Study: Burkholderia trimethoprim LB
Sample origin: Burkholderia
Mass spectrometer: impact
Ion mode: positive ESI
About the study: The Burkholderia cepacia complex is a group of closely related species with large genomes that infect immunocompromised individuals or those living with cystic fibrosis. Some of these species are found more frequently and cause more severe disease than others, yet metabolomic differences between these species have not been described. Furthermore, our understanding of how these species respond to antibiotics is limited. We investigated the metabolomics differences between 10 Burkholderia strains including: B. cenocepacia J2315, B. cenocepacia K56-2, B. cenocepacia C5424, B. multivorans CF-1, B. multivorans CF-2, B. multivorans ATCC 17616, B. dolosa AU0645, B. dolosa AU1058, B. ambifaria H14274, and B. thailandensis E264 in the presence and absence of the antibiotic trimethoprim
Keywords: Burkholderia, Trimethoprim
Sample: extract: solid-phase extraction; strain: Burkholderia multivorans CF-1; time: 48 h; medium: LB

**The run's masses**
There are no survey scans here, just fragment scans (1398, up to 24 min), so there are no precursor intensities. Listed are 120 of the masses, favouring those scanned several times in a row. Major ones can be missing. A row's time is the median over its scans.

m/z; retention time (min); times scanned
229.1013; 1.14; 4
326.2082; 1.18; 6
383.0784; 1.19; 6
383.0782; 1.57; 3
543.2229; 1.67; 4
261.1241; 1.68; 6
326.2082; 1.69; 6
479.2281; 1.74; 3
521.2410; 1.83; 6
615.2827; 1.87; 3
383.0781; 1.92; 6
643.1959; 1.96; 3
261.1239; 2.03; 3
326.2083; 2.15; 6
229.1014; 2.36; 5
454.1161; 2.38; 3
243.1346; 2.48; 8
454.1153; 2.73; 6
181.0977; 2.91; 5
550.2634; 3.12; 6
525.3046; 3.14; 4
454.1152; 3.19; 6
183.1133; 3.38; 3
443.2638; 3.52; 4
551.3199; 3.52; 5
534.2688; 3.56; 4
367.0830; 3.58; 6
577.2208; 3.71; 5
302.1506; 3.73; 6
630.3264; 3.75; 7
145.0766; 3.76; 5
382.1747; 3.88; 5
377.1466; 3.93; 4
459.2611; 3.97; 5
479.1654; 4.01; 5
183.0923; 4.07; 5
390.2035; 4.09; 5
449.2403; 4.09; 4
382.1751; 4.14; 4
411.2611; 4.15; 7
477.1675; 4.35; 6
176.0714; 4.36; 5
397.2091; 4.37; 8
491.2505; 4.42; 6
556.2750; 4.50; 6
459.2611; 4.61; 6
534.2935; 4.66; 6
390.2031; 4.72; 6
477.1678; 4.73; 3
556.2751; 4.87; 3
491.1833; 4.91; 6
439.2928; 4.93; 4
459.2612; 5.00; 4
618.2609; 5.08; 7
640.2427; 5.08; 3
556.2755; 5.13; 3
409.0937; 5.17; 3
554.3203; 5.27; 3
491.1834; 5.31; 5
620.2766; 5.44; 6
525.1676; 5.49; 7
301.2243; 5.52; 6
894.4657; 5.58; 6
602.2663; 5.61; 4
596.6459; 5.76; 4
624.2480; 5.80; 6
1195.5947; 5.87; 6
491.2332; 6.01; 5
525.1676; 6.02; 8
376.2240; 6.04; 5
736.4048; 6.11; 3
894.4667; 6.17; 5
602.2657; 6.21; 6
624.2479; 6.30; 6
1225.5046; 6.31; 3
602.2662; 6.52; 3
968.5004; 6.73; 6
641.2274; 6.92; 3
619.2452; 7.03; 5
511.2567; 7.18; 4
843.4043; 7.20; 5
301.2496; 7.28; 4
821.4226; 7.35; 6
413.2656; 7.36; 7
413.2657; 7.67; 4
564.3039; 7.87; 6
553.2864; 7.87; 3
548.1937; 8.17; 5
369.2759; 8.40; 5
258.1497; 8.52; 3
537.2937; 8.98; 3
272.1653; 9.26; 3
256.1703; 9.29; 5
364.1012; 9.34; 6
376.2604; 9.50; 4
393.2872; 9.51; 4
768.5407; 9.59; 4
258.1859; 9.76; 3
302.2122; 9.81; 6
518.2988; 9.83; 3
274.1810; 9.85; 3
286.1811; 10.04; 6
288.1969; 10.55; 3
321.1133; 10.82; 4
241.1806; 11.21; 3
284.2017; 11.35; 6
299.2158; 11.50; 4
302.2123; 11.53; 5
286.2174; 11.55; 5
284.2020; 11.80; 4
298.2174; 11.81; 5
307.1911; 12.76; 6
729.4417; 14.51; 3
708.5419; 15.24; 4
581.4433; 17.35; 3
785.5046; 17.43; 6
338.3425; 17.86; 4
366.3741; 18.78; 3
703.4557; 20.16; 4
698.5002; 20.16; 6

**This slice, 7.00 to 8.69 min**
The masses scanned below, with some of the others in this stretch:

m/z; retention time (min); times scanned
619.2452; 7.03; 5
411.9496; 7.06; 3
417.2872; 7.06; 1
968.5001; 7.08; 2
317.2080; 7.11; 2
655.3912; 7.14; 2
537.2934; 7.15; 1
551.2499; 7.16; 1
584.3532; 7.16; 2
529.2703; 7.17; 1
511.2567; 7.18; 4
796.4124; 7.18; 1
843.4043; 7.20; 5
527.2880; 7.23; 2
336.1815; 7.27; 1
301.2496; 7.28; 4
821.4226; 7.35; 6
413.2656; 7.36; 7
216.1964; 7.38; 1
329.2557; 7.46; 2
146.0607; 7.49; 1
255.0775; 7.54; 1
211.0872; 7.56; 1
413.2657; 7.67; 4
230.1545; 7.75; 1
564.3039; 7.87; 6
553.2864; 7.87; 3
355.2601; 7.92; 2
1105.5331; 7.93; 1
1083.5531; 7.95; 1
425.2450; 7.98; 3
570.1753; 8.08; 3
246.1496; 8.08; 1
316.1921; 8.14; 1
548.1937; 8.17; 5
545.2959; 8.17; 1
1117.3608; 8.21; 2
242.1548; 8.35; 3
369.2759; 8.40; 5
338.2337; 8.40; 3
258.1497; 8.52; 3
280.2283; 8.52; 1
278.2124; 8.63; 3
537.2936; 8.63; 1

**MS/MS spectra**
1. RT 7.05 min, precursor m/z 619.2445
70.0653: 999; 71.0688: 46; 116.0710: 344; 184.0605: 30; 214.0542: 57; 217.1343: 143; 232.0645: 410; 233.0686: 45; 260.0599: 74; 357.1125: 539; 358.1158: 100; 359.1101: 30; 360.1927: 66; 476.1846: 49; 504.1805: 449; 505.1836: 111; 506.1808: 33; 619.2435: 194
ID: Ion C29H39N4O9S+, likely [M+H]+ of C29H38N4O9S; structure open. Class: Carboxylic acids and derivatives.
Fragment ions:
  619.2435 C29H39N4O9S+ (precursor)
  504.1805 C24H30N3O7S+
  476.1846 C23H30N3O6S+
  360.1927 C19H26N3O4+
  357.1125 C15H21N2O6S+
  232.0645 C9H14NO4S+
  217.1343 C13H17N2O+
  214.0542 C9H12NO3S+
  116.0710 C5H10NO2+
  70.0653 C4H8N+

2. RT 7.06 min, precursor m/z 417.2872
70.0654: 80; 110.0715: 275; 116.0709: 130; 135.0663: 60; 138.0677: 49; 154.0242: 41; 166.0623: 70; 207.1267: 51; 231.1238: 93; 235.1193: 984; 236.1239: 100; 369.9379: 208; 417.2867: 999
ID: The ion is C23H37N4O3+.
Fragment ions:
  417.2867 C23H37N4O3+ (precursor)
  235.1193 C11H15N4O2+
  231.1238 C12H15N4O+
  154.0242 C5H4N3O3+
  135.0663 C6H7N4+
  116.0709 C5H10NO2+
  110.0715 C5H8N3+
  70.0654 C4H8N+
Candidates for C23H38N4O4 [M+H-H2O]+, with the chance of each:
  0.23 CCCCCCCCCCCC(=O)NC(Cc1cnc[nH]1)C(=O)N1CCCC1C(=O)O (in silico)
  0.77 something else

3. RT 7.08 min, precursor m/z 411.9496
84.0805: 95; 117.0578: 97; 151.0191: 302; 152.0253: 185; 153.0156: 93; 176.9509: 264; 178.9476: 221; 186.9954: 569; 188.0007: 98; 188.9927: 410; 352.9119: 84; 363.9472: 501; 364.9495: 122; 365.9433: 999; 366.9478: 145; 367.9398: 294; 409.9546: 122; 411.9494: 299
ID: Precursor loses CH2O2 to 365.9433. Small ions: 84.0805 C5H10N+. No formula scored well. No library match.

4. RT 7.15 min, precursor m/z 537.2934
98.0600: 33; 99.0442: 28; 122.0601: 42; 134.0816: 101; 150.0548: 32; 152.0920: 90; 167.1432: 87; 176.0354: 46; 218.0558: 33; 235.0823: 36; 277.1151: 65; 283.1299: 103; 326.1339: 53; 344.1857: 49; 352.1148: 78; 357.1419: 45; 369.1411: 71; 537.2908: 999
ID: Small ions: 167.1432 C11H19O+, 152.0920 C5H14NO4+, 134.0816 C5H12NO3+, 122.0601 C7H8NO+, 99.0442 C5H7O2+, 98.0600 C5H8NO+. Tentative formulas, best first: C26H41N4O8+ 0.33. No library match.

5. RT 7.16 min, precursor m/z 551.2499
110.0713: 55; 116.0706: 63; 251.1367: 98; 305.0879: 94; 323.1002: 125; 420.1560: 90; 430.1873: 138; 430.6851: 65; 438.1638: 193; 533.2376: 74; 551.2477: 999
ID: Ion C27H36N4NaO7+, likely [M+Na]+ of C27H36N4O7; structure open. A better scan would help confirm this.
Fragment ions:
  551.2477 C27H36N4NaO7+ (precursor)
  533.2376 C27H34N4NaO6+ loss of H2O
  438.1638 C21H25N3NaO6+
  430.1873 C23H28NO7+
  323.1002 C16H16N2NaO4+
  305.0879 C13H13N4O5+
  251.1367 C11H20N2NaO3+
  116.0706 C5H10NO2+
  110.0713 C5H8N3+

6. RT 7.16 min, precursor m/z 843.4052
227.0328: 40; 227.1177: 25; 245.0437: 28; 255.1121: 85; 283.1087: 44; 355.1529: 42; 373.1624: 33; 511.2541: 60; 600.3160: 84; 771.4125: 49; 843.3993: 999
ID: Ion C41H56N8NaO10+, likely [M+Na]+ of C41H56N8O10; structure open. Another ion of the same compound would help confirm this.
Fragment ions:
  843.3993 C41H56N8NaO10+ (precursor)
  255.1121 C15H15N2O2+
  227.1177 C14H15N2O+

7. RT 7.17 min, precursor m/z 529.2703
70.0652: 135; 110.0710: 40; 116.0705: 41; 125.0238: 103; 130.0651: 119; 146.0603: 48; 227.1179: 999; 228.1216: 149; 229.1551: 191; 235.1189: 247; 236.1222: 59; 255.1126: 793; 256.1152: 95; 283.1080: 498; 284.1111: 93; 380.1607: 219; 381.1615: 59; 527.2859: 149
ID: Small ions: 130.0651 C9H8N+, 125.0238 C6H5O3+, 70.0652 C4H8N+. Tentative formulas, best first: C24H41N4O7S+ 0.14. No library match.

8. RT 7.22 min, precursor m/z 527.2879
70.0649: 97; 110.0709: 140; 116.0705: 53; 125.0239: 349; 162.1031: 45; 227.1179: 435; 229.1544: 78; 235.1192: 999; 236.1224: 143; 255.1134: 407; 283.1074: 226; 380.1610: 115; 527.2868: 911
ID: Small ions: 125.0239 C6H5O3+, 116.0705 C5H10NO2+, 110.0709 C5H8N3+, 70.0649 C4H8N+. Tentative formulas, best first: C28H39N4O6+ 0.27. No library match.

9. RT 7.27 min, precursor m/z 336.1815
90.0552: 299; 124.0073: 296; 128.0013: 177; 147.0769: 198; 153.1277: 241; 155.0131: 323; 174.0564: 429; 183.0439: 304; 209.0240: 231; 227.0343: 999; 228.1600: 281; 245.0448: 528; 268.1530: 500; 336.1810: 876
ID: Small ions: 153.1277 C10H17O+, 147.0769 C5H11N2O3+, 90.0552 C3H8NO2+. No formula scored well. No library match.

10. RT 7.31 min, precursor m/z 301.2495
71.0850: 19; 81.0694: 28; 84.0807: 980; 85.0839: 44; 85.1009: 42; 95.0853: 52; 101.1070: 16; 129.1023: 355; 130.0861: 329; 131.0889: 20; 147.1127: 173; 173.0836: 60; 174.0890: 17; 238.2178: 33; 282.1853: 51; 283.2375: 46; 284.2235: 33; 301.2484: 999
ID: [M+H]+ of C16H32N2O3; best candidate, uncertain: Lys-C10:0, CCCCCCCCCC(=O)NC(CCCCN)C(=O)O. Class: Carboxylic acids and derivatives.
Fragment ions:
  301.2484 C16H33N2O3+ (precursor)
  283.2375 C16H31N2O2+ loss of H2O
  147.1127 C6H15N2O2+
  130.0861 C6H12NO2+
  129.1023 C6H13N2O+
  95.0853 C7H11+
  85.1009 C6H13+
  84.0807 C5H10N+
Candidates for C16H32N2O3 [M+H]+, with the chance of each:
  0.65 Lys-C10:0, CCCCCCCCCC(=O)NC(CCCCN)C(=O)O
  0.35 something else

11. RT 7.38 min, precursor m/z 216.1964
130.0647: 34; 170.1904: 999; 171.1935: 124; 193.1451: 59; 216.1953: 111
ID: Ion C12H26NO2+, likely [M+H]+ of C12H25NO2; structure open. Class: Carboxylic acids and derivatives.
Fragment ions:
  216.1953 C12H26NO2+ (precursor)
  170.1904 C11H24N+ loss of CH2O2

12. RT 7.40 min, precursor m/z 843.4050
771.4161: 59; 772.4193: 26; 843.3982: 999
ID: Ion C41H56N8NaO10+, likely [M+Na]+ of C41H56N8O10; structure open. Another ion of the same compound would help confirm this.
Fragment ions:
  843.3982 C41H56N8NaO10+ (precursor)
  771.4161 C39H56N8NaO7+ loss of C2O3

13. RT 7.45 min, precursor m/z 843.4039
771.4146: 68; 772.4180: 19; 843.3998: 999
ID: Ion C41H56N8NaO10+, likely [M+Na]+ of C41H56N8O10; structure open. Class: Carboxylic acids and derivatives. Another ion of the same compound would help confirm this.
Fragment ions:
  843.3998 C41H56N8NaO10+ (precursor)
  771.4146 C39H56N8NaO7+ loss of C2O3

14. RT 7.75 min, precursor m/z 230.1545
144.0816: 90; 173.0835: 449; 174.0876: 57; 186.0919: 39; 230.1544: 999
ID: [M+H]+ of C15H19NO; best candidate, uncertain: 3-Methyl-2-pentyl-1H-quinolin-4-one, CCCCCc1[nH]c2ccccc2c(=O)c1C. Class: Quinolines and derivatives.
Fragment ions:
  230.1544 C15H20NO+ (precursor)
  186.0919 C12H12NO+ loss of C3H8
  173.0835 C11H11NO+•
  144.0816 C10H10N+ loss of C5H10O
Candidates for C15H19NO [M+H]+, with the chance of each:
  0.61 3-Methyl-2-pentyl-1H-quinolin-4-one, CCCCCc1[nH]c2ccccc2c(=O)c1C
  0.04 1-Methyl-2-pentyl-4(1H)-quinolinone, CCCCCc1cc(=O)c2ccccc2n1C
  0.04 2-methyl-3-pentyl-1H-quinolin-4-one, CCCCCc1c(C)[nH]c2ccccc2c1=O
  0.31 something else

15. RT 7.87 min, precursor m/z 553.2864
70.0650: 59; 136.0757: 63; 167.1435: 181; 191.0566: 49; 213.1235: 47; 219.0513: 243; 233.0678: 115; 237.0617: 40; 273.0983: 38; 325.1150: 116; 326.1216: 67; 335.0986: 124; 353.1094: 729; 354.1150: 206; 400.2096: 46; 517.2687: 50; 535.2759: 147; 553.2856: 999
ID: Precursor loses H2O to 535.2759. Small ions: 167.1435 C11H19O+, 136.0757 C8H10NO+, 70.0650 C4H8N+. Tentative formulas, best first: C24H42N4NaO9+ 0.21. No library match.

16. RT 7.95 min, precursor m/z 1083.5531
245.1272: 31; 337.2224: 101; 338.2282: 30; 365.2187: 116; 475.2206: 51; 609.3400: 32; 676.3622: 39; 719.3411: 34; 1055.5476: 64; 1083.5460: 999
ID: Ion formula probably C55H75N10O13+.
Fragment ions:
  1083.5460 C55H75N10O13+ (precursor)
  245.1272 C12H15N5O+•

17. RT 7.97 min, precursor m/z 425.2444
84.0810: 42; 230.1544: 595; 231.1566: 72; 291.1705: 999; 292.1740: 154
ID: Ion formula probably C25H33N2O4+.
Fragment ions:
  291.1705 C16H23N2O3+
  230.1544 C15H20NO+
  84.0810 C5H10N+

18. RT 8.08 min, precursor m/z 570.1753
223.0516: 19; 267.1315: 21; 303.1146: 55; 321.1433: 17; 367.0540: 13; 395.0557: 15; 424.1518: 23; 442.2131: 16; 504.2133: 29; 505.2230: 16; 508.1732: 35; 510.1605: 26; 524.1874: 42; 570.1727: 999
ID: Likely Burkholdac B, CCC(C)C1NC(=O)C2CSSCCC=CC(CC(=O)NC(CCSC)C(=O)N2)OC(=O)CC1O or a close isomer (C23H37N3O6S3, [M+Na]+).
Fragment ions:
  570.1727 C23H37N3NaO6S3+ (precursor)
  524.1874 C22H35N3NaO6S2+ loss of CH2S
  508.1732 C22H35N3NaO3S3+ loss of CH2O3
  505.2230 C23H36N3NaO6S+•
  504.2133 C23H35N3NaO6S+ loss of H2S2
  442.2131 C22H33N3NaO3S+
  267.1315 C11H20N2NaO4+
Candidates for C23H37N3O6S3 [M+Na]+, with the chance of each:
  0.30 Burkholdac B, CCC(C)C1NC(=O)C2CSSCCC=CC(CC(=O)NC(CCSC)C(=O)N2)OC(=O)CC1O
  0.11 CSCCC1NC(=O)CC2C=CCCSSCC(NC1=O)C(=O)NC(CC(C)C)C(O)CC(=O)O2
  0.59 something else

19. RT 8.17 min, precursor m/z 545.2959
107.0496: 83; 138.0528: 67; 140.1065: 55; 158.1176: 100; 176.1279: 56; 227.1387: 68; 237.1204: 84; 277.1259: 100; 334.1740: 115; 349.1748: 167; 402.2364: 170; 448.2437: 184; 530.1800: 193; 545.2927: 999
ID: Ion C26H42N4NaO7+, likely [M+Na]+ of C26H42N4O7; structure open.
Fragment ions:
  545.2927 C26H42N4NaO7+ (precursor)
  402.2364 C20H33N3NaO4+
  334.1740 C15H25N3NaO4+
  277.1259 C10H22NaO7+
  227.1387 C11H19N2O3+
  176.1279 C8H18NO3+
  158.1176 C8H16NO2+
  140.1065 C8H14NO+
  138.0528 C5H9NNaO2+
  107.0496 C7H7O+

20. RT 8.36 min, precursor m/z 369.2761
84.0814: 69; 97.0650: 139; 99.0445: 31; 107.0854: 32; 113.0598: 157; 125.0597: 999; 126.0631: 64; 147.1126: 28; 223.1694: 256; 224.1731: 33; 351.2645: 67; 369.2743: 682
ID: Ion C20H37N2O4+, likely [M+H]+ of C20H36N2O4; structure open.
Fragment ions:
  369.2743 C20H37N2O4+ (precursor)
  351.2645 C20H35N2O3+ loss of H2O
  223.1694 C14H23O2+
  125.0597 C7H9O2+
  113.0598 C6H9O2+
  97.0650 C6H9O+
  84.0814 C5H10N+

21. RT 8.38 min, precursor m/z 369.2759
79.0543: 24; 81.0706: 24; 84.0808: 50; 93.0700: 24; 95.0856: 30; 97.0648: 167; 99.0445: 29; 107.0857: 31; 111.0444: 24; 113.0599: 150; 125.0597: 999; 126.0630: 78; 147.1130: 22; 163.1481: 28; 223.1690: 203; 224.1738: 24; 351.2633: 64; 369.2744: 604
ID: Ion C20H37N2O4+, likely [M+H]+ of C20H36N2O4; structure open.
Fragment ions:
  369.2744 C20H37N2O4+ (precursor)
  351.2633 C20H35N2O3+ loss of H2O
  223.1690 C14H23O2+
  125.0597 C7H9O2+
  113.0599 C6H9O2+
  97.0648 C6H9O+
  84.0808 C5H10N+

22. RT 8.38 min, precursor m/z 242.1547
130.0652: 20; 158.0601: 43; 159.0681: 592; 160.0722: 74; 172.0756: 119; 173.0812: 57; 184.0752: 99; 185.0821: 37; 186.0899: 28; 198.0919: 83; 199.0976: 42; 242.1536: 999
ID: The ion is C16H20NO+. Class: Quinolines and derivatives.
Fragment ions:
  242.1536 C16H20NO+ (precursor)
  198.0919 C13H12NO+ loss of C3H8
  184.0752 C12H10NO+ loss of C4H10
  172.0756 C11H10NO+ loss of C5H10
  159.0681 C10H9NO+•
  158.0601 C10H8NO+ loss of C6H12

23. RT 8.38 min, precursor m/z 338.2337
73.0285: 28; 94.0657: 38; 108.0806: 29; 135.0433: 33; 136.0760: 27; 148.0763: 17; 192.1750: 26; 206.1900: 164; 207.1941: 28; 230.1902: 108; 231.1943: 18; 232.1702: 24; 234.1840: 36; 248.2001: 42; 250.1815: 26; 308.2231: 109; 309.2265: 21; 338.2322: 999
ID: Ion formula probably C19H32NO4+.
Fragment ions:
  338.2322 C19H32NO4+ (precursor)
  308.2231 C18H30NO3+ loss of CH2O
  248.2001 C16H26NO+ loss of C3H6O3
  232.1702 C15H22NO+
  230.1902 C16H24N+
  206.1900 C14H24N+
  192.1750 C13H22N+
  148.0763 C9H10NO+
  136.0760 C8H10NO+
  135.0433 C8H7O2+
  108.0806 C7H10N+
  94.0657 C6H8N+
  73.0285 C3H5O2+

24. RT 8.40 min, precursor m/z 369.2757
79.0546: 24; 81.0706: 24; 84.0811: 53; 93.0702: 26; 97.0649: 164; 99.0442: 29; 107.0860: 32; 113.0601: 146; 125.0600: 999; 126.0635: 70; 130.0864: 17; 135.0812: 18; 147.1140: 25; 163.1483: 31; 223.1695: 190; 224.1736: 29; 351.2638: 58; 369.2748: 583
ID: Ion C20H37N2O4+, likely [M+H]+ of C20H36N2O4; structure open.
Fragment ions:
  369.2748 C20H37N2O4+ (precursor)
  351.2638 C20H35N2O3+ loss of H2O
  223.1695 C14H23O2+
  125.0600 C7H9O2+
  113.0601 C6H9O2+
  97.0649 C6H9O+
  84.0811 C5H10N+

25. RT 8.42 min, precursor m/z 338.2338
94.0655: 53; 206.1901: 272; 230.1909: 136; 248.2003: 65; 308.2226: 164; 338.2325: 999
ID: The ion is C19H32NO4+.
Fragment ions:
  338.2325 C19H32NO4+ (precursor)
  308.2226 C18H30NO3+ loss of CH2O
  248.2003 C16H26NO+ loss of C3H6O3
  230.1909 C16H24N+
  206.1901 C14H24N+
  94.0655 C6H8N+

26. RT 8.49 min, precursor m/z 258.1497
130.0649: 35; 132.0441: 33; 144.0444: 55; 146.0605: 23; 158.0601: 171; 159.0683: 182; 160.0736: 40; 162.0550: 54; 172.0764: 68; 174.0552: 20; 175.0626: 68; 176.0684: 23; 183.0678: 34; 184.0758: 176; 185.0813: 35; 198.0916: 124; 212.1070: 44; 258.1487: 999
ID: Formula C16H19NO2 ([M+H]+), rings plus double bonds: 8. No structure assigned.
Fragment ions:
  258.1487 C16H20NO2+ (precursor)
  212.1070 C14H14NO+ loss of C2H6O
  198.0916 C13H12NO+ loss of C3H8O
  184.0758 C12H10NO+ loss of C4H10O
  183.0678 C12H9NO+•
  175.0626 C10H9NO2+•
  174.0552 C10H8NO2+ loss of C6H12
  172.0764 C11H10NO+ loss of C5H10O
  162.0550 C9H8NO2+ loss of C7H12
  159.0683 C10H9NO+•
  158.0601 C10H8NO+
  146.0605 C9H8NO+
  144.0444 C9H6NO+
  132.0441 C8H6NO+
  130.0649 C9H8N+

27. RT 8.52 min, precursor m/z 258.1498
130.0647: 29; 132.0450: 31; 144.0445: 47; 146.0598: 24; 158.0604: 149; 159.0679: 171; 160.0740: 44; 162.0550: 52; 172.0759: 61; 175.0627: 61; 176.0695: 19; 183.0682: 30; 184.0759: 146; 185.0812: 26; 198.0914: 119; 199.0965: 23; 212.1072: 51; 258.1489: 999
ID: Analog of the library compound (CCCCCC=CCc1c(C)c(O)c2ccccc2[n+]1[O-]); mass difference -28.0313, -C2H4. Formula C16H19NO2, [M+H]+.
Fragment ions:
  258.1489 C16H20NO2+ (precursor)
  212.1072 C14H14NO+ loss of C2H6O
  198.0914 C13H12NO+ loss of C3H8O
  184.0759 C12H10NO+ loss of C4H10O
  183.0682 C12H9NO+•
  175.0627 C10H9NO2+•
  172.0759 C11H10NO+ loss of C5H10O
  162.0550 C9H8NO2+ loss of C7H12
  159.0679 C10H9NO+•
  158.0604 C10H8NO+
  146.0598 C9H8NO+
  144.0445 C9H6NO+
  132.0450 C8H6NO+
  130.0647 C9H8N+

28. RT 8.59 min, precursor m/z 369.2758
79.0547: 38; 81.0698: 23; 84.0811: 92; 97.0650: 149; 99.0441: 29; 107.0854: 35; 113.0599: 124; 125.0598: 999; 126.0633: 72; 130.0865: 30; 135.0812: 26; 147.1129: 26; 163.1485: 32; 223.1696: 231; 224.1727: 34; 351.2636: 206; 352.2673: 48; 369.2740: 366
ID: Ion C20H37N2O4+, likely [M+H]+ of C20H36N2O4; structure open.
Fragment ions:
  369.2740 C20H37N2O4+ (precursor)
  351.2636 C20H35N2O3+ loss of H2O
  223.1696 C14H23O2+
  125.0598 C7H9O2+
  113.0599 C6H9O2+
  97.0650 C6H9O+
  84.0811 C5H10N+

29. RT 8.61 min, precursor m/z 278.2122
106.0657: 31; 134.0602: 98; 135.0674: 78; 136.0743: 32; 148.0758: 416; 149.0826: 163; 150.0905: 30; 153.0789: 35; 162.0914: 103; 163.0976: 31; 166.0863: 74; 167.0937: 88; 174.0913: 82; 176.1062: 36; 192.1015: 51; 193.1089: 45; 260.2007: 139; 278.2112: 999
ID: The ion is C17H28NO2+.
Fragment ions:
  278.2112 C17H28NO2+ (precursor)
  260.2007 C17H26NO+ loss of H2O
  193.1089 C11H15NO2+•
  192.1015 C11H14NO2+ loss of C6H14
  176.1062 C11H14NO+
  167.0937 C9H13NO2+•
  166.0863 C9H12NO2+
  162.0914 C10H12NO+
  150.0905 C9H12NO+
  148.0758 C9H10NO+
  135.0674 C8H9NO+•
  134.0602 C8H8NO+
  106.0657 C7H8N+

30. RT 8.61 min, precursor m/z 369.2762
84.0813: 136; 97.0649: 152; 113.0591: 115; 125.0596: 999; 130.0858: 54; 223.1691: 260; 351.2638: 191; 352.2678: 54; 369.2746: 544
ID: Ion C20H37N2O4+, likely [M+H]+ of C20H36N2O4; structure open.
Fragment ions:
  369.2746 C20H37N2O4+ (precursor)
  351.2638 C20H35N2O3+ loss of H2O
  223.1691 C14H23O2+
  130.0858 C6H12NO2+
  125.0596 C7H9O2+
  113.0591 C6H9O2+
  97.0649 C6H9O+
  84.0813 C5H10N+

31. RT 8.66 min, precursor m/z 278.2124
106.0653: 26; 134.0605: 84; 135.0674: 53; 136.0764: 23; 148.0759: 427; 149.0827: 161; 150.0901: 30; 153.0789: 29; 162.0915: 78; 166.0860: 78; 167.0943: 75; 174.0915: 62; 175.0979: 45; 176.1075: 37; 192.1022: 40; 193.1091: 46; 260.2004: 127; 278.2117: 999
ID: The ion is C17H28NO2+.
Fragment ions:
  278.2117 C17H28NO2+ (precursor)
  260.2004 C17H26NO+ loss of H2O
  193.1091 C11H15NO2+•
  192.1022 C11H14NO2+ loss of C6H14
  176.1075 C11H14NO+
  167.0943 C9H13NO2+•
  166.0860 C9H12NO2+
  162.0915 C10H12NO+
  149.0827 C9H11NO+•
  148.0759 C9H10NO+
  136.0764 C8H10NO+
  135.0674 C8H9NO+•
  134.0605 C8H8NO+
  106.0653 C7H8N+

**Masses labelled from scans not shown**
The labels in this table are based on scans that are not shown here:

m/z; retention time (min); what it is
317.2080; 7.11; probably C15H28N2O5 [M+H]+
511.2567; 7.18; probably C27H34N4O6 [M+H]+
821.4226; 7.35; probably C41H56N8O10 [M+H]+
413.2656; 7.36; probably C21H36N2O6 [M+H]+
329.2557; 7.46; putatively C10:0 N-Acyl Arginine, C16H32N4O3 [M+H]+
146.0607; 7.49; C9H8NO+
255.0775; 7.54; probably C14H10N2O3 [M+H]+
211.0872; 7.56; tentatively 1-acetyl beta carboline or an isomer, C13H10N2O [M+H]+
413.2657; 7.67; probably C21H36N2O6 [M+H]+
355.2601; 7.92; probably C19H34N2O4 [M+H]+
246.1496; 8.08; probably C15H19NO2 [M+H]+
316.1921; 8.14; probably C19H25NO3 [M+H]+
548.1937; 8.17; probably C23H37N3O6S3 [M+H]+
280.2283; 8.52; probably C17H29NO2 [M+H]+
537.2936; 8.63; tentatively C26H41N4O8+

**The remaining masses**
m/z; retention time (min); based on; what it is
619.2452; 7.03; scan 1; probably C29H38N4O9S [M+H]+
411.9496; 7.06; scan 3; unlabelled
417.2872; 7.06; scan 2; C23H37N4O3+
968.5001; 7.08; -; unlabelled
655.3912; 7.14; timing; probably [2M+Na]+ of the molecule that gives 317.2080 (C15H28N2O5)
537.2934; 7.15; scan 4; unlabelled
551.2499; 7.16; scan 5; probably C27H36N4O7 [M+Na]+
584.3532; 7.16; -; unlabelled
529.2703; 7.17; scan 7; unlabelled
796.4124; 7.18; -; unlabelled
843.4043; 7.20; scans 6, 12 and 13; probably C41H56N8O10 [M+Na]+
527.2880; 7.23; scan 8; unlabelled
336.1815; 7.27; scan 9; unlabelled
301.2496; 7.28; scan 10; tentatively Lys-C10:0, C16H32N2O3 [M+H]+
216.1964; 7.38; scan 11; probably C12H25NO2 [M+H]+
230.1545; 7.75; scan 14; tentatively 3-Methyl-2-pentyl-1H-quinolin-4-one, C15H19NO [M+H]+
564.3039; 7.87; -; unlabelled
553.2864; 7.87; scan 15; unlabelled
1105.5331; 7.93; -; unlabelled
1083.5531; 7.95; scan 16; tentatively C55H75N10O13+
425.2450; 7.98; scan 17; tentatively C25H33N2O4+
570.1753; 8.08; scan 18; likely Burkholdac B or an isomer, C23H37N3O6S3 [M+Na]+
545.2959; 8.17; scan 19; probably C26H42N4O7 [M+Na]+
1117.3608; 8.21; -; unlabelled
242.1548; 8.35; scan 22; C16H20NO+
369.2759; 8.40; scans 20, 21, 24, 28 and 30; probably C20H36N2O4 [M+H]+
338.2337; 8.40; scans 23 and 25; tentatively C19H32NO4+
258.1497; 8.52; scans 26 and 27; probably C16H19NO2 [M+H]+
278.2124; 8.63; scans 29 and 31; C17H28NO2+

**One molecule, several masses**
- At 7.11 min, 2 masses probably come from one molecule, C15H28N2O5: 317.2080 [M+H]+ and 655.3912 [2M+Na]+.